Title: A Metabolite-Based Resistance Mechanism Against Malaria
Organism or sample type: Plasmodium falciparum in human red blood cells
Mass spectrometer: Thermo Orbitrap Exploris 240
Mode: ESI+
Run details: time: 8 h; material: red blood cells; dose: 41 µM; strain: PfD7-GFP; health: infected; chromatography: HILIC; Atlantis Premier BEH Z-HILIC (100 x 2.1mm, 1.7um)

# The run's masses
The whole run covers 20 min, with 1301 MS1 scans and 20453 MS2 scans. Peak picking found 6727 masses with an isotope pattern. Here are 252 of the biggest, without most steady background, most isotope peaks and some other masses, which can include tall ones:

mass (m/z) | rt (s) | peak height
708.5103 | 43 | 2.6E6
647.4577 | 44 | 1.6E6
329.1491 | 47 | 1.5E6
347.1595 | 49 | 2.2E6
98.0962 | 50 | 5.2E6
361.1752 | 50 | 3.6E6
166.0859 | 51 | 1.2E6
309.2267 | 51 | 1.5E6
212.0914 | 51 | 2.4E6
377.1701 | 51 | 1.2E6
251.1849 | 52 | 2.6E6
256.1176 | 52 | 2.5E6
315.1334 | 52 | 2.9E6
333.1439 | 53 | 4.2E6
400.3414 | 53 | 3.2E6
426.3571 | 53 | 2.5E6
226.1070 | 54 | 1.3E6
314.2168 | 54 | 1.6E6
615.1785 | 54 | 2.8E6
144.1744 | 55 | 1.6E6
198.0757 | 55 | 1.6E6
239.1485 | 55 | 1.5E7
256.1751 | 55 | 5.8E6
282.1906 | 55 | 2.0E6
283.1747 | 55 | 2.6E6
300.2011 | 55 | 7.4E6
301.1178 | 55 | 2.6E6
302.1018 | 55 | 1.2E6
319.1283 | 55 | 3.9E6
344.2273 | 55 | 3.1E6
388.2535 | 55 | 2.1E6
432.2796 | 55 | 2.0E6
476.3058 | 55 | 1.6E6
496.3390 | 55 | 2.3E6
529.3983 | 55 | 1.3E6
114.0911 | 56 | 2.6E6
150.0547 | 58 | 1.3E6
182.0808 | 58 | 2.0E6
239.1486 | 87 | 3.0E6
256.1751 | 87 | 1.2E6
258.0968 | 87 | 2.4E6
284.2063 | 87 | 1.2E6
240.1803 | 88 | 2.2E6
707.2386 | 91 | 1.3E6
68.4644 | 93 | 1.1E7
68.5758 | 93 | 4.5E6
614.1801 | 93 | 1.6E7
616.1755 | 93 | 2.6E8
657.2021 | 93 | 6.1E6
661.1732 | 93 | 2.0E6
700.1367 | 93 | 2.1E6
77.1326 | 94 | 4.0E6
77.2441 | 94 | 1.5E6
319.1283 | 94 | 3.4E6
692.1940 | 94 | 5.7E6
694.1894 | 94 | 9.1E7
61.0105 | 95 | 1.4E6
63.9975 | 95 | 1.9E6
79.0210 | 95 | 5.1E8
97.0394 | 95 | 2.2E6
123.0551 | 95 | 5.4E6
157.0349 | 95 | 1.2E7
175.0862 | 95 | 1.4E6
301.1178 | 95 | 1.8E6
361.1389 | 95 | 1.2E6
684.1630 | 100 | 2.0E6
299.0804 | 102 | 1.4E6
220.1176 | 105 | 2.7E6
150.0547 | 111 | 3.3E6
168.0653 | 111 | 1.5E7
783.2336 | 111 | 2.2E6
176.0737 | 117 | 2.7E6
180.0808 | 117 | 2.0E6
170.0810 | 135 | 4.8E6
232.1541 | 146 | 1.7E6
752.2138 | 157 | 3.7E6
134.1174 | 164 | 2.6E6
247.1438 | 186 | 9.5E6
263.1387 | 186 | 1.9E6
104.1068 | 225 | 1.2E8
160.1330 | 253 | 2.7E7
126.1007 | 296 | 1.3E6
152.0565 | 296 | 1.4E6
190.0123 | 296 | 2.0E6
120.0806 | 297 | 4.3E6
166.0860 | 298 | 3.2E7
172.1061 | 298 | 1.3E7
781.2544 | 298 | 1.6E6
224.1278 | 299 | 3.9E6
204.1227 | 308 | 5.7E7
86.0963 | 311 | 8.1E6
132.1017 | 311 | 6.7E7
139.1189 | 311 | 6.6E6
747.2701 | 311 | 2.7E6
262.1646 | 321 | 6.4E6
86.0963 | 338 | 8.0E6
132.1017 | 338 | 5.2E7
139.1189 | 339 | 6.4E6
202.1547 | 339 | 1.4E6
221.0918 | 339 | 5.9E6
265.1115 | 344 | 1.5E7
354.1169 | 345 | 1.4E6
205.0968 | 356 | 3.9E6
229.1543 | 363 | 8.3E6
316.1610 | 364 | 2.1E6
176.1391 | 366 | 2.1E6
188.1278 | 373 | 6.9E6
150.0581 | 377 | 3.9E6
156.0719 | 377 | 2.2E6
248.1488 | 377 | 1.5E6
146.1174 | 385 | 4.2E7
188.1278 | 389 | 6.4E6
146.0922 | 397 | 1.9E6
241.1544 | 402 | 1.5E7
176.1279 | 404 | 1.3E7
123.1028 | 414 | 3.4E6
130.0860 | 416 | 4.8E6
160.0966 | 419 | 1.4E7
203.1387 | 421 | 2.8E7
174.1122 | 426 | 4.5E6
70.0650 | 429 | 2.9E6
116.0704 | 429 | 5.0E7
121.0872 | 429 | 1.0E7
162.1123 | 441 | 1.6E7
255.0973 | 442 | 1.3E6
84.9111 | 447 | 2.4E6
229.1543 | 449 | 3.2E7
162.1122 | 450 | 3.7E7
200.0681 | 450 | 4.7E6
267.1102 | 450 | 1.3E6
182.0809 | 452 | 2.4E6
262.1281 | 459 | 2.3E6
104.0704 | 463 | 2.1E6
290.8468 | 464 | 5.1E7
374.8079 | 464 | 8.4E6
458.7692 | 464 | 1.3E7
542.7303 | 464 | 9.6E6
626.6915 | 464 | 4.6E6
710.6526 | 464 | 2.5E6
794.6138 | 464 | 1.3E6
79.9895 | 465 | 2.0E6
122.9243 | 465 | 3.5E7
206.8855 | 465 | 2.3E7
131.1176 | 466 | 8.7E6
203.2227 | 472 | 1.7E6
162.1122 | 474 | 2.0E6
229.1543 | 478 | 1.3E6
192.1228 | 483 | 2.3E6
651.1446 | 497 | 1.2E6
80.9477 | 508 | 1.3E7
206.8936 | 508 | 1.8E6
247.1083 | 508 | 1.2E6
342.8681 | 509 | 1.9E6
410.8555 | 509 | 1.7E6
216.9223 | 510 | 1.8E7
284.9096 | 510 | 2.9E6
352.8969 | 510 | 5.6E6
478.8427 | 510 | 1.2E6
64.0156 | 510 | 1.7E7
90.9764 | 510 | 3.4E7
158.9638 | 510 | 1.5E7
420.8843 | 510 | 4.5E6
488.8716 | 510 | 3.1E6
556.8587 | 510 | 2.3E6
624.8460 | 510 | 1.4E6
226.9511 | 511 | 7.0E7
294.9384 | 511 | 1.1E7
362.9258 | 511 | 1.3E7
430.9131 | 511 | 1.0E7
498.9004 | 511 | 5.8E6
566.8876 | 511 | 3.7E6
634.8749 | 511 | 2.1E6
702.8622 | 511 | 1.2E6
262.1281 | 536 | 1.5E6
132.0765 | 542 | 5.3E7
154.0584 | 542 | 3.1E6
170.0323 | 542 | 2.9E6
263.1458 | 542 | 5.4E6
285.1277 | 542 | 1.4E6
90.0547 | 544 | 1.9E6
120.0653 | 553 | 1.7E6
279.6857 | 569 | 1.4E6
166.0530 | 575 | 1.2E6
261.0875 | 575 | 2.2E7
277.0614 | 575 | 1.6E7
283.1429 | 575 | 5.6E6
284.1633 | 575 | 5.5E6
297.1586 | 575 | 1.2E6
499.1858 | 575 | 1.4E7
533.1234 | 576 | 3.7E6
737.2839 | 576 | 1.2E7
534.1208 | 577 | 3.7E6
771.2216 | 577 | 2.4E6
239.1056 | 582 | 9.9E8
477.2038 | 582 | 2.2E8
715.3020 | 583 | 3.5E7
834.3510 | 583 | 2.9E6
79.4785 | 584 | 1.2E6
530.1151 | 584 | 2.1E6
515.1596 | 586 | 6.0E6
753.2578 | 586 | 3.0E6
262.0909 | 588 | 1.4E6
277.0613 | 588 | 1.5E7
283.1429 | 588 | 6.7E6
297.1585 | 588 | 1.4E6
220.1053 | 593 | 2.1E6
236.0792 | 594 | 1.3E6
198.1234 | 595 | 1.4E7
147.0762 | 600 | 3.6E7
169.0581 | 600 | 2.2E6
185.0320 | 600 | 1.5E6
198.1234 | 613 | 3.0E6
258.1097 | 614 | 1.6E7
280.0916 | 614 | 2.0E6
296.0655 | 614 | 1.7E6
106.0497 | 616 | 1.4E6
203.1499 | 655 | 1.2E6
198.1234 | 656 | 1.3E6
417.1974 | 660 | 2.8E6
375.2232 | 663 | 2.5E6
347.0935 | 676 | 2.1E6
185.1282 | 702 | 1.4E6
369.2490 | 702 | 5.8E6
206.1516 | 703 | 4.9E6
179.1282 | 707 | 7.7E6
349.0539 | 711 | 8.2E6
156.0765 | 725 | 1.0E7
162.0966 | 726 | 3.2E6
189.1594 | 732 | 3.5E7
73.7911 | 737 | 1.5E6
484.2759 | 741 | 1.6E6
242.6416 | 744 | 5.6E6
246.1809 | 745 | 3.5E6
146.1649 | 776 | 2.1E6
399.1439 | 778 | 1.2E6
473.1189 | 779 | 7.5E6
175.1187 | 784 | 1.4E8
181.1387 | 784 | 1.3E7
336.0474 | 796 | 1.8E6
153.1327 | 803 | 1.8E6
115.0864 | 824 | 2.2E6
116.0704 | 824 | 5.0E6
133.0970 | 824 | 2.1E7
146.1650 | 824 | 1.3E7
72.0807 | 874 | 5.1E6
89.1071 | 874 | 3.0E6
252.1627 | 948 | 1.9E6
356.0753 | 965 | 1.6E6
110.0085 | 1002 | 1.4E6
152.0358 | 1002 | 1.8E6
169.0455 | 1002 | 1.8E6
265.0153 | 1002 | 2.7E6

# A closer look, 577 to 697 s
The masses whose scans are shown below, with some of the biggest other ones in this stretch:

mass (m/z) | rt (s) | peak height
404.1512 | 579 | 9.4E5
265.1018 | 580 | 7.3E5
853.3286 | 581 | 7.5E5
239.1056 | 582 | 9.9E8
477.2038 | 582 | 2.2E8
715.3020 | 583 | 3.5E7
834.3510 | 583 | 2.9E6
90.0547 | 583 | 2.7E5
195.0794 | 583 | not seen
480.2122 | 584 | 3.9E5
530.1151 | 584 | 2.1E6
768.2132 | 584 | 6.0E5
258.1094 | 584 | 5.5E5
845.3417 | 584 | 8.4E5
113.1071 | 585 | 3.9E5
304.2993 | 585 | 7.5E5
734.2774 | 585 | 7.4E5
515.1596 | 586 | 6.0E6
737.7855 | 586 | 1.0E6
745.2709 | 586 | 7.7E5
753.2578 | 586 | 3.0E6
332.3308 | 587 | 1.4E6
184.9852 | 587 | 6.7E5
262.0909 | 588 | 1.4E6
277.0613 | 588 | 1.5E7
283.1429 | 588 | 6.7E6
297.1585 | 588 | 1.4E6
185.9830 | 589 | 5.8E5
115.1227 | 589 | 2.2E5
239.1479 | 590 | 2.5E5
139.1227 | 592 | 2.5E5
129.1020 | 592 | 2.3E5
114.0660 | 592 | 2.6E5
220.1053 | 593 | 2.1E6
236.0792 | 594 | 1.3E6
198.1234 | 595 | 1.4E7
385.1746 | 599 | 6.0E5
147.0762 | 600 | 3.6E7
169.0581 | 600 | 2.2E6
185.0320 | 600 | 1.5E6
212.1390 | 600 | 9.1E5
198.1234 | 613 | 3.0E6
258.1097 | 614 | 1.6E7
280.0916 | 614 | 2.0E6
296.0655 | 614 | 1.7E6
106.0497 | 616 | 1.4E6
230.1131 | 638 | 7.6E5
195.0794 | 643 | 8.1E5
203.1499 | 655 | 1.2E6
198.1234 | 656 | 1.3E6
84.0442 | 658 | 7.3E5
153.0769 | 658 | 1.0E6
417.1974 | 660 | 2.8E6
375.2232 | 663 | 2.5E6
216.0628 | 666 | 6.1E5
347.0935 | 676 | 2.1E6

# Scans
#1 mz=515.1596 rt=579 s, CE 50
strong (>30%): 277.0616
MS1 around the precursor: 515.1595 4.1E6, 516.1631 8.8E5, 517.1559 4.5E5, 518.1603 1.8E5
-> Composition C16H36KN4O8S2+; not identified further. This ion alone may not settle the call.

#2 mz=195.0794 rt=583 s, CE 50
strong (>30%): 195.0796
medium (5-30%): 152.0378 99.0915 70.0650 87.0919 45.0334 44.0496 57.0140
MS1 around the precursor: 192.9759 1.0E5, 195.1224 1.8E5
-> [M+H]+ of C6H14N2O3S, probably 2-piperazin-1-ylethanesulfonic acid, O=S(=O)(O)CCN1CCNCC1. Likely class: Diazinanes.
Assigned peaks: 44.0496: C2H6N+; 45.0334: C2H5O+; 70.0650: C4H8N+; 87.0919: C4H11N2+ (piece *N1CCNCC1); 99.0915: C5H11N2+ (piece *CN1CCNCC1); 152.0378: C4H10NO3S+ (C2H5N lost); 195.0796: C6H15N2O3S+ (precursor)
Candidates for C6H14N2O3S [M+H]+, with the chance of each: 2-piperazin-1-ylethanesulfonic acid, O=S(=O)(O)CCN1CCNCC1 0.75; something else 0.25

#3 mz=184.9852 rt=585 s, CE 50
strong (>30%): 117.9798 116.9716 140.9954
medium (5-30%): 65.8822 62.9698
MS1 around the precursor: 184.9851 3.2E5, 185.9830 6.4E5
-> Reads as inorganic or metal-containing ion.

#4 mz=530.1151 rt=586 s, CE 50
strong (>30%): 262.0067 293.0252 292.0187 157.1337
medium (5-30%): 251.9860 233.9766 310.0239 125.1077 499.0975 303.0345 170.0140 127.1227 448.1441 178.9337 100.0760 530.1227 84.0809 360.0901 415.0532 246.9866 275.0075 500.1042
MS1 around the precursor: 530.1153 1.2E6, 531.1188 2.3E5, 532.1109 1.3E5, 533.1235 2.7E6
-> No confident match or formula.

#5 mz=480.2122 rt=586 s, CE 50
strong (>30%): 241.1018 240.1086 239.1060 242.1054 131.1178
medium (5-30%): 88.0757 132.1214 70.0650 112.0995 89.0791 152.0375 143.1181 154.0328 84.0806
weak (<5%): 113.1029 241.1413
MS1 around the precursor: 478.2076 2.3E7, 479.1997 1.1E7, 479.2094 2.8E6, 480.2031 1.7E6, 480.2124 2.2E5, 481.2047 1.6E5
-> Unknown. The spectrum may be mixed.

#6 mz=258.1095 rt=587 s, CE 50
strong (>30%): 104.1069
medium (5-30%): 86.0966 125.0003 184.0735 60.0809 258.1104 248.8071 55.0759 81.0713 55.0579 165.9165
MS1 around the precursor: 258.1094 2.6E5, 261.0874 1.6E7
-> Level 2: Glycero-3-phosphocholine | C8H21NO6P | [M]+ | C[N+](C)(C)CCOP(=O)(O)OCC(O)CO.
Assigned peaks: 60.0809: C3H10N+; 86.0966: C5H12N+; 104.1069: C5H14NO+; 125.0003: C2H6O4P+; 184.0735: C5H15NO4P+ (C3H6O2 lost); 258.1104: C8H21NO6P+ (precursor)

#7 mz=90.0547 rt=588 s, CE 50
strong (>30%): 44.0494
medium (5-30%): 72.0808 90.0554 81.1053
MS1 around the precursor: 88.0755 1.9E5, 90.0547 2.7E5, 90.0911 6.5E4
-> Ion C3H8NO2+, likely [M+H]+ of C3H7NO2; structure open.
Assigned peaks: 44.0494: C2H6N+ (CH2O2 lost); 90.0554: C3H8NO2+ (precursor)
Candidates for C3H7NO2 [M+H]+, with the chance of each: Alanine, CC(N)C(=O)O 0.14; something else 0.86

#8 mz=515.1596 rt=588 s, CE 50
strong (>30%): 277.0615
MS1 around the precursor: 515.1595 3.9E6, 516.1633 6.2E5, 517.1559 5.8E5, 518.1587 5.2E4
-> Composition C16H36KN4O8S2+; not identified further. This ion alone may not settle the call.

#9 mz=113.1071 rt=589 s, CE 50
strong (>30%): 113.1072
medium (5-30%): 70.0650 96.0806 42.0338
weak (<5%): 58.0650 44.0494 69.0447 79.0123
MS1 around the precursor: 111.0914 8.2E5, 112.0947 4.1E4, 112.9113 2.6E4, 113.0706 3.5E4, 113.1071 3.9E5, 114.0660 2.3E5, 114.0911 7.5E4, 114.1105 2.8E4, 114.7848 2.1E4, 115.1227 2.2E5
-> Composition C6H13N2+; not identified further.
Assigned peaks: 42.0338: C2H4N+ (C4H9N lost); 44.0494: C2H6N+ (C4H7N lost); 58.0650: C3H8N+ (C3H5N lost); 69.0447: C3H5N2+ (C3H8 lost); 70.0650: C4H8N+ (C2H5N lost); 96.0806: C6H10N+ (NH3 lost); 113.1072: C6H13N2+ (precursor)

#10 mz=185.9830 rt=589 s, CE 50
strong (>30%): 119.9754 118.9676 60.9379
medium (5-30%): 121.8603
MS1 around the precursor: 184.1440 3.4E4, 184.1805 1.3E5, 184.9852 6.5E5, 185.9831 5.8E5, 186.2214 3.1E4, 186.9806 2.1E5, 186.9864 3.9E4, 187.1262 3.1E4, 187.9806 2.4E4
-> Reads as inorganic or metal-containing ion. A better scan would help confirm this.

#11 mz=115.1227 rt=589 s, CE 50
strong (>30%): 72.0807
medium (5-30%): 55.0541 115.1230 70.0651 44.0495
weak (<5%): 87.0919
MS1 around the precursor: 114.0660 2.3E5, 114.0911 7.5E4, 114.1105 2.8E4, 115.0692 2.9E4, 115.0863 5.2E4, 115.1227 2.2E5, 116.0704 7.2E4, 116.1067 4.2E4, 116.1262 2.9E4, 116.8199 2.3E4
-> Ion C6H15N2+, likely [M+H]+ of C6H14N2; structure open.
Assigned peaks: 44.0495: C2H6N+ (C4H9N lost); 55.0541: C4H7+ (C2H8N2 lost); 70.0651: C4H8N+ (C2H7N lost); 72.0807: C4H10N+ (C2H5N lost); 87.0919: C4H11N2+ (C2H4 lost); 115.1230: C6H15N2+ (precursor)
Candidates for C6H14N2 [M+H]+, with the chance of each: 2,4,5-trimethylimidazolidine, CC1NC(C)C(C)N1 0.05; 2-methyl-1,3-diazepane, CC1NCCCCN1 0.04; N'-ethenylbutane-1,4-diamine, C=CNCCCCN 0.04; 2-(aziridin-1-yl)-2-methylpropan-1-amine, CC(C)(CN)N1CC1 0.03; something else 0.84

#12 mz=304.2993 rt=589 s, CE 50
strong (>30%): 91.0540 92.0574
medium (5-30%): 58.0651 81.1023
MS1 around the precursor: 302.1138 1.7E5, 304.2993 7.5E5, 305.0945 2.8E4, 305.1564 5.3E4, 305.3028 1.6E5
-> Composition C21H38N+; not identified further.
Assigned peaks: 58.0651: C3H8N+; 91.0540: C7H7+

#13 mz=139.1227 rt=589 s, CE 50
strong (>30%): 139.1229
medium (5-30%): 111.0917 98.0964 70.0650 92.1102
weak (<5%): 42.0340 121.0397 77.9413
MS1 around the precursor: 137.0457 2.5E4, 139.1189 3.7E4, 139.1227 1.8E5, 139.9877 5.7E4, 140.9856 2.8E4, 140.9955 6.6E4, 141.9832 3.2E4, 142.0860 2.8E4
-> Composition C8H15N2+; not identified further.
Assigned peaks: 42.0340: C2H4N+ (C6H11N lost); 70.0650: C4H8N+ (C4H7N lost); 98.0964: C6H12N+ (C2H3N lost); 111.0917: C6H11N2+ (C2H4 lost); 139.1229: C8H15N2+ (precursor)

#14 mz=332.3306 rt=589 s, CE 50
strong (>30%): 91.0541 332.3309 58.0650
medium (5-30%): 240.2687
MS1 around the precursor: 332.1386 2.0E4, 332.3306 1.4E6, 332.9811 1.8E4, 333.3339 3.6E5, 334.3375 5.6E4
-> Benzyl-dimethyl-tetradecylammonium, CCCCCCCCCCCCCC[N+](C)(C)Cc1ccccc1 or a close isomer (C23H42N, [M]+).
Assigned peaks: 58.0650: C3H8N+; 91.0541: C7H7+; 240.2687: C16H34N+ (C7H8 lost); 332.3309: C23H42N+ (precursor)

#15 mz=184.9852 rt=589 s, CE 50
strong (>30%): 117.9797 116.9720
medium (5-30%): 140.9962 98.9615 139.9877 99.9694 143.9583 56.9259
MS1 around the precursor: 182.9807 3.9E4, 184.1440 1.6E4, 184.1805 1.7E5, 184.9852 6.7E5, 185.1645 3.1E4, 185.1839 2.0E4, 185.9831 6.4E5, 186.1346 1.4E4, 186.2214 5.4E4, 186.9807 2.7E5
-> Reads as inorganic or metal-containing ion.

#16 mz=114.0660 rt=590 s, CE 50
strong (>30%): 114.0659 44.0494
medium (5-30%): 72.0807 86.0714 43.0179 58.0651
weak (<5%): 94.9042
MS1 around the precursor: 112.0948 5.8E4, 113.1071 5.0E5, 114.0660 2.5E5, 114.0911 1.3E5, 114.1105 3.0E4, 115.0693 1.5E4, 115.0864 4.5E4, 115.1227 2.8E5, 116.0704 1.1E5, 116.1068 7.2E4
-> [M+H]+ of C4H7N3O, probably Creatinine, CN1CC(=O)NC1=N.
Assigned peaks: 43.0179: C2H3O+ (C2H5N3 lost); 44.0494: C2H6N+ (C2H2N2O lost); 58.0651: C3H8N+ (CN2O lost); 86.0714: C3H8N3+ (CO lost); 114.0659: C4H8N3O+ (precursor)
Candidates for C4H7N3O [M+H]+, with the chance of each: Creatinine, CN1CC(=O)NC1=N 0.87; something else 0.13

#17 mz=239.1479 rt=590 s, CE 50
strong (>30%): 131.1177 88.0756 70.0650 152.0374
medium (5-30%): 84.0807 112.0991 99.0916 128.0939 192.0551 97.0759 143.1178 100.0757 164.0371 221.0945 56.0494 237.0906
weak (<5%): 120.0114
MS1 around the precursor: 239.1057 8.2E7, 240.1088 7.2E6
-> Not annotated. The spectrum may be mixed.

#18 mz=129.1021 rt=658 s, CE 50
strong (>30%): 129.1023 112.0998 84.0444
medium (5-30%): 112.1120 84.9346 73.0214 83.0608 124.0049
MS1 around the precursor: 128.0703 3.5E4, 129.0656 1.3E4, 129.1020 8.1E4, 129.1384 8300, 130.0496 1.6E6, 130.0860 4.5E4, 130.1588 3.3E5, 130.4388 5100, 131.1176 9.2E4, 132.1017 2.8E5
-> Composition C6H13N2O+; not identified further. May be an in-source fragment.
Assigned peaks: 83.0608: C4H7N2+ (C2H6O lost); 84.0444: C4H6NO+ (C2H7N lost); 129.1023: C6H13N2O+ (precursor)

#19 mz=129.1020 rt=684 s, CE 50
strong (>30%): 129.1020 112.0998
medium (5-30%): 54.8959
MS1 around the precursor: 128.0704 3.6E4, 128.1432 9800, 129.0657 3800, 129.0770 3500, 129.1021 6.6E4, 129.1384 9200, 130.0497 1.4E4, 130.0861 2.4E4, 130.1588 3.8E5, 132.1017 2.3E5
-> Composition C6H13N2O+; not identified further. A better scan would help confirm this.
Candidates for C6H12N2O [M+H]+, with the chance of each: CCC1=NCCCN1O 0.06; 1-ethyl-3-hydroxy-2-methyl-2H-imidazole, CCN1C=CN(O)C1C 0.05; 1-oxido-4-aza-1-azoniabicyclo[2.2.2]octane, [O-][N+]12CCN(CC1)CC2 0.05; CCN1CCCC1=NO (in silico) 0.04; something else 0.80

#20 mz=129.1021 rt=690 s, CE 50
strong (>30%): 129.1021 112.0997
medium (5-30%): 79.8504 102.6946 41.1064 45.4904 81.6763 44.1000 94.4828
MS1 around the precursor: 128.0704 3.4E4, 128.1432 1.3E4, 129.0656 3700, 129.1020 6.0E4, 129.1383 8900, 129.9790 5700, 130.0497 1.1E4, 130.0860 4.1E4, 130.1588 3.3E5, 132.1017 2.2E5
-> Composition C6H13N2O+; not identified further. A better scan would help confirm this.

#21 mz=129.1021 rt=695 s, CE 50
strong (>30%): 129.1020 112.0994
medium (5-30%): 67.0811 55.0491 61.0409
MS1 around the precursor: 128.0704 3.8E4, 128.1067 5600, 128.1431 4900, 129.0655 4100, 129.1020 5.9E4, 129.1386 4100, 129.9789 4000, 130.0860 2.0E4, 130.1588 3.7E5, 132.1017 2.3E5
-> Composition C6H13N2O+; not identified further.
Candidates for C6H12N2O [M+H]+, with the chance of each: N-(3,4,5,6-tetrahydro-2H-azepin-7-yl)hydroxylamine, ONC1=NCCCCC1 0.10; something else 0.90

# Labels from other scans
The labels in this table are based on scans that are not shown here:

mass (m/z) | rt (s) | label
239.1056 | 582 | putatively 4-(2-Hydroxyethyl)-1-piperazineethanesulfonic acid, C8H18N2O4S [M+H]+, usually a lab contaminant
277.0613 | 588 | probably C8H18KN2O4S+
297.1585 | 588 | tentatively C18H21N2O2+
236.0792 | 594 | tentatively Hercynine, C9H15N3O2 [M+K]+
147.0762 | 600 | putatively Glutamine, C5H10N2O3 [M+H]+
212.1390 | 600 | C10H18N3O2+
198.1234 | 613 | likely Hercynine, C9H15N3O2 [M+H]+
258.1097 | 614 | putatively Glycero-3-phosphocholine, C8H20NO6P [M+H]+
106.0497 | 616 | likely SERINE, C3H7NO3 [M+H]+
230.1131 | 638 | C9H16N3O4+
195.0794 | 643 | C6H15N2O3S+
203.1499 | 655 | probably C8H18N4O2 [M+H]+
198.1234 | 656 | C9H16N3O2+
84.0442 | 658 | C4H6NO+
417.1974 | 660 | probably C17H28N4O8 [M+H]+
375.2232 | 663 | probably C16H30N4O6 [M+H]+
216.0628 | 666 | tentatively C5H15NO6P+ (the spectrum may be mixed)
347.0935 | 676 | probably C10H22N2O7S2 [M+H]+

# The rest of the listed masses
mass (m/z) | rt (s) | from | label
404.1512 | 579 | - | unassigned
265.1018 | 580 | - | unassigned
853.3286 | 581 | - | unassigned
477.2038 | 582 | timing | probably [2M+H]+ of the molecule that gives 239.1056 (C8H18N2O4S), usually a lab contaminant
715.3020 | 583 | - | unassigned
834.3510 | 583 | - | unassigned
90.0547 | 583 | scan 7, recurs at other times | probably C3H7NO2 [M+H]+ (perhaps background, or a peak's tail)
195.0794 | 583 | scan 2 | likely 2-piperazin-1-ylethanesulfonic acid, C6H14N2O3S [M+H]+, usually a lab contaminant (not in the survey scan, so doubtful)
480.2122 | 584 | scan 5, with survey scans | probably an isotope peak of 477.2038
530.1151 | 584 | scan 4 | unassigned
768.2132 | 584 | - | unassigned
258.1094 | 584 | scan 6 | putatively Glycero-3-phosphocholine, C8H21NO6P [M]+
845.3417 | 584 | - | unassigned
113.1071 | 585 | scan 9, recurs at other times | C6H13N2+ (perhaps background, or a peak's tail)
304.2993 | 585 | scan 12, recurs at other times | C21H38N+ (perhaps background, or a peak's tail)
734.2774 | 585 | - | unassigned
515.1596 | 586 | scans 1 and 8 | probably C16H36KN4O8S2+
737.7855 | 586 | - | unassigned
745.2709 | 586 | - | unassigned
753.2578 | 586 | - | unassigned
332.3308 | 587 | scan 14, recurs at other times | Benzyl-dimethyl-tetradecylammonium or an isomer, C23H42N [M]+, usually a lab contaminant (perhaps background, or a peak's tail)
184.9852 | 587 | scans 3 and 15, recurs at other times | probably an inorganic or metal-containing ion (perhaps background, or a peak's tail)
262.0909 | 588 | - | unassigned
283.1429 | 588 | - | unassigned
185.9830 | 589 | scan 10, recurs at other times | probably an inorganic or metal-containing ion (perhaps background, or a peak's tail)
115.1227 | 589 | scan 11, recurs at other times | probably C6H14N2 [M+H]+ (perhaps background, or a peak's tail)
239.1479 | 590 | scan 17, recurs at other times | unassigned (perhaps background, or a peak's tail)
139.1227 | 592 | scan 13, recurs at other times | C8H15N2+ (perhaps background, or a peak's tail)
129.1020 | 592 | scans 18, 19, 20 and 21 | C6H13N2O+
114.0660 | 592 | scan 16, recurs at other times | likely Creatinine, C4H7N3O [M+H]+ (perhaps background, or a peak's tail)
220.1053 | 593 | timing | probably [M+Na]+ of the molecule that gives 236.0792 (tentatively Hercynine)
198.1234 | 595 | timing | probably [M+H]+ of the molecule that gives 236.0792 (tentatively Hercynine)
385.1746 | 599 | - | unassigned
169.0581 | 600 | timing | probably [M+Na]+ of the molecule that gives 147.0762 (putatively Glutamine)
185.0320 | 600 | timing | probably [M+K]+ of the molecule that gives 147.0762 (putatively Glutamine)
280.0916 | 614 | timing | probably [M+Na]+ of the molecule that gives 258.1097 (putatively Glycero-3-phosphocholine)
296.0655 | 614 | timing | probably [M+K]+ of the molecule that gives 258.1097 (putatively Glycero-3-phosphocholine)
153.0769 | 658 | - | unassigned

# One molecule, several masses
- At 582 s, 2 masses probably come from one molecule, putatively 4-(2-Hydroxyethyl)-1-piperazineethanesulfonic acid (C8H18N2O4S), usually a lab contaminant: 239.1056 [M+H]+ and 477.2038 [2M+H]+.
- At 594 s, 3 masses probably come from one molecule, tentatively Hercynine (C9H15N3O2): 236.0792 [M+K]+, 198.1234 [M+H]+ and 220.1053 [M+Na]+.
- At 600 s, 3 masses probably come from one molecule, putatively Glutamine (C5H10N2O3): 147.0762 [M+H]+, 169.0581 [M+Na]+ and 185.0320 [M+K]+.
- At 614 s, 3 masses probably come from one molecule, putatively Glycero-3-phosphocholine (C8H20NO6P): 258.1097 [M+H]+, 280.0916 [M+Na]+ and 296.0655 [M+K]+.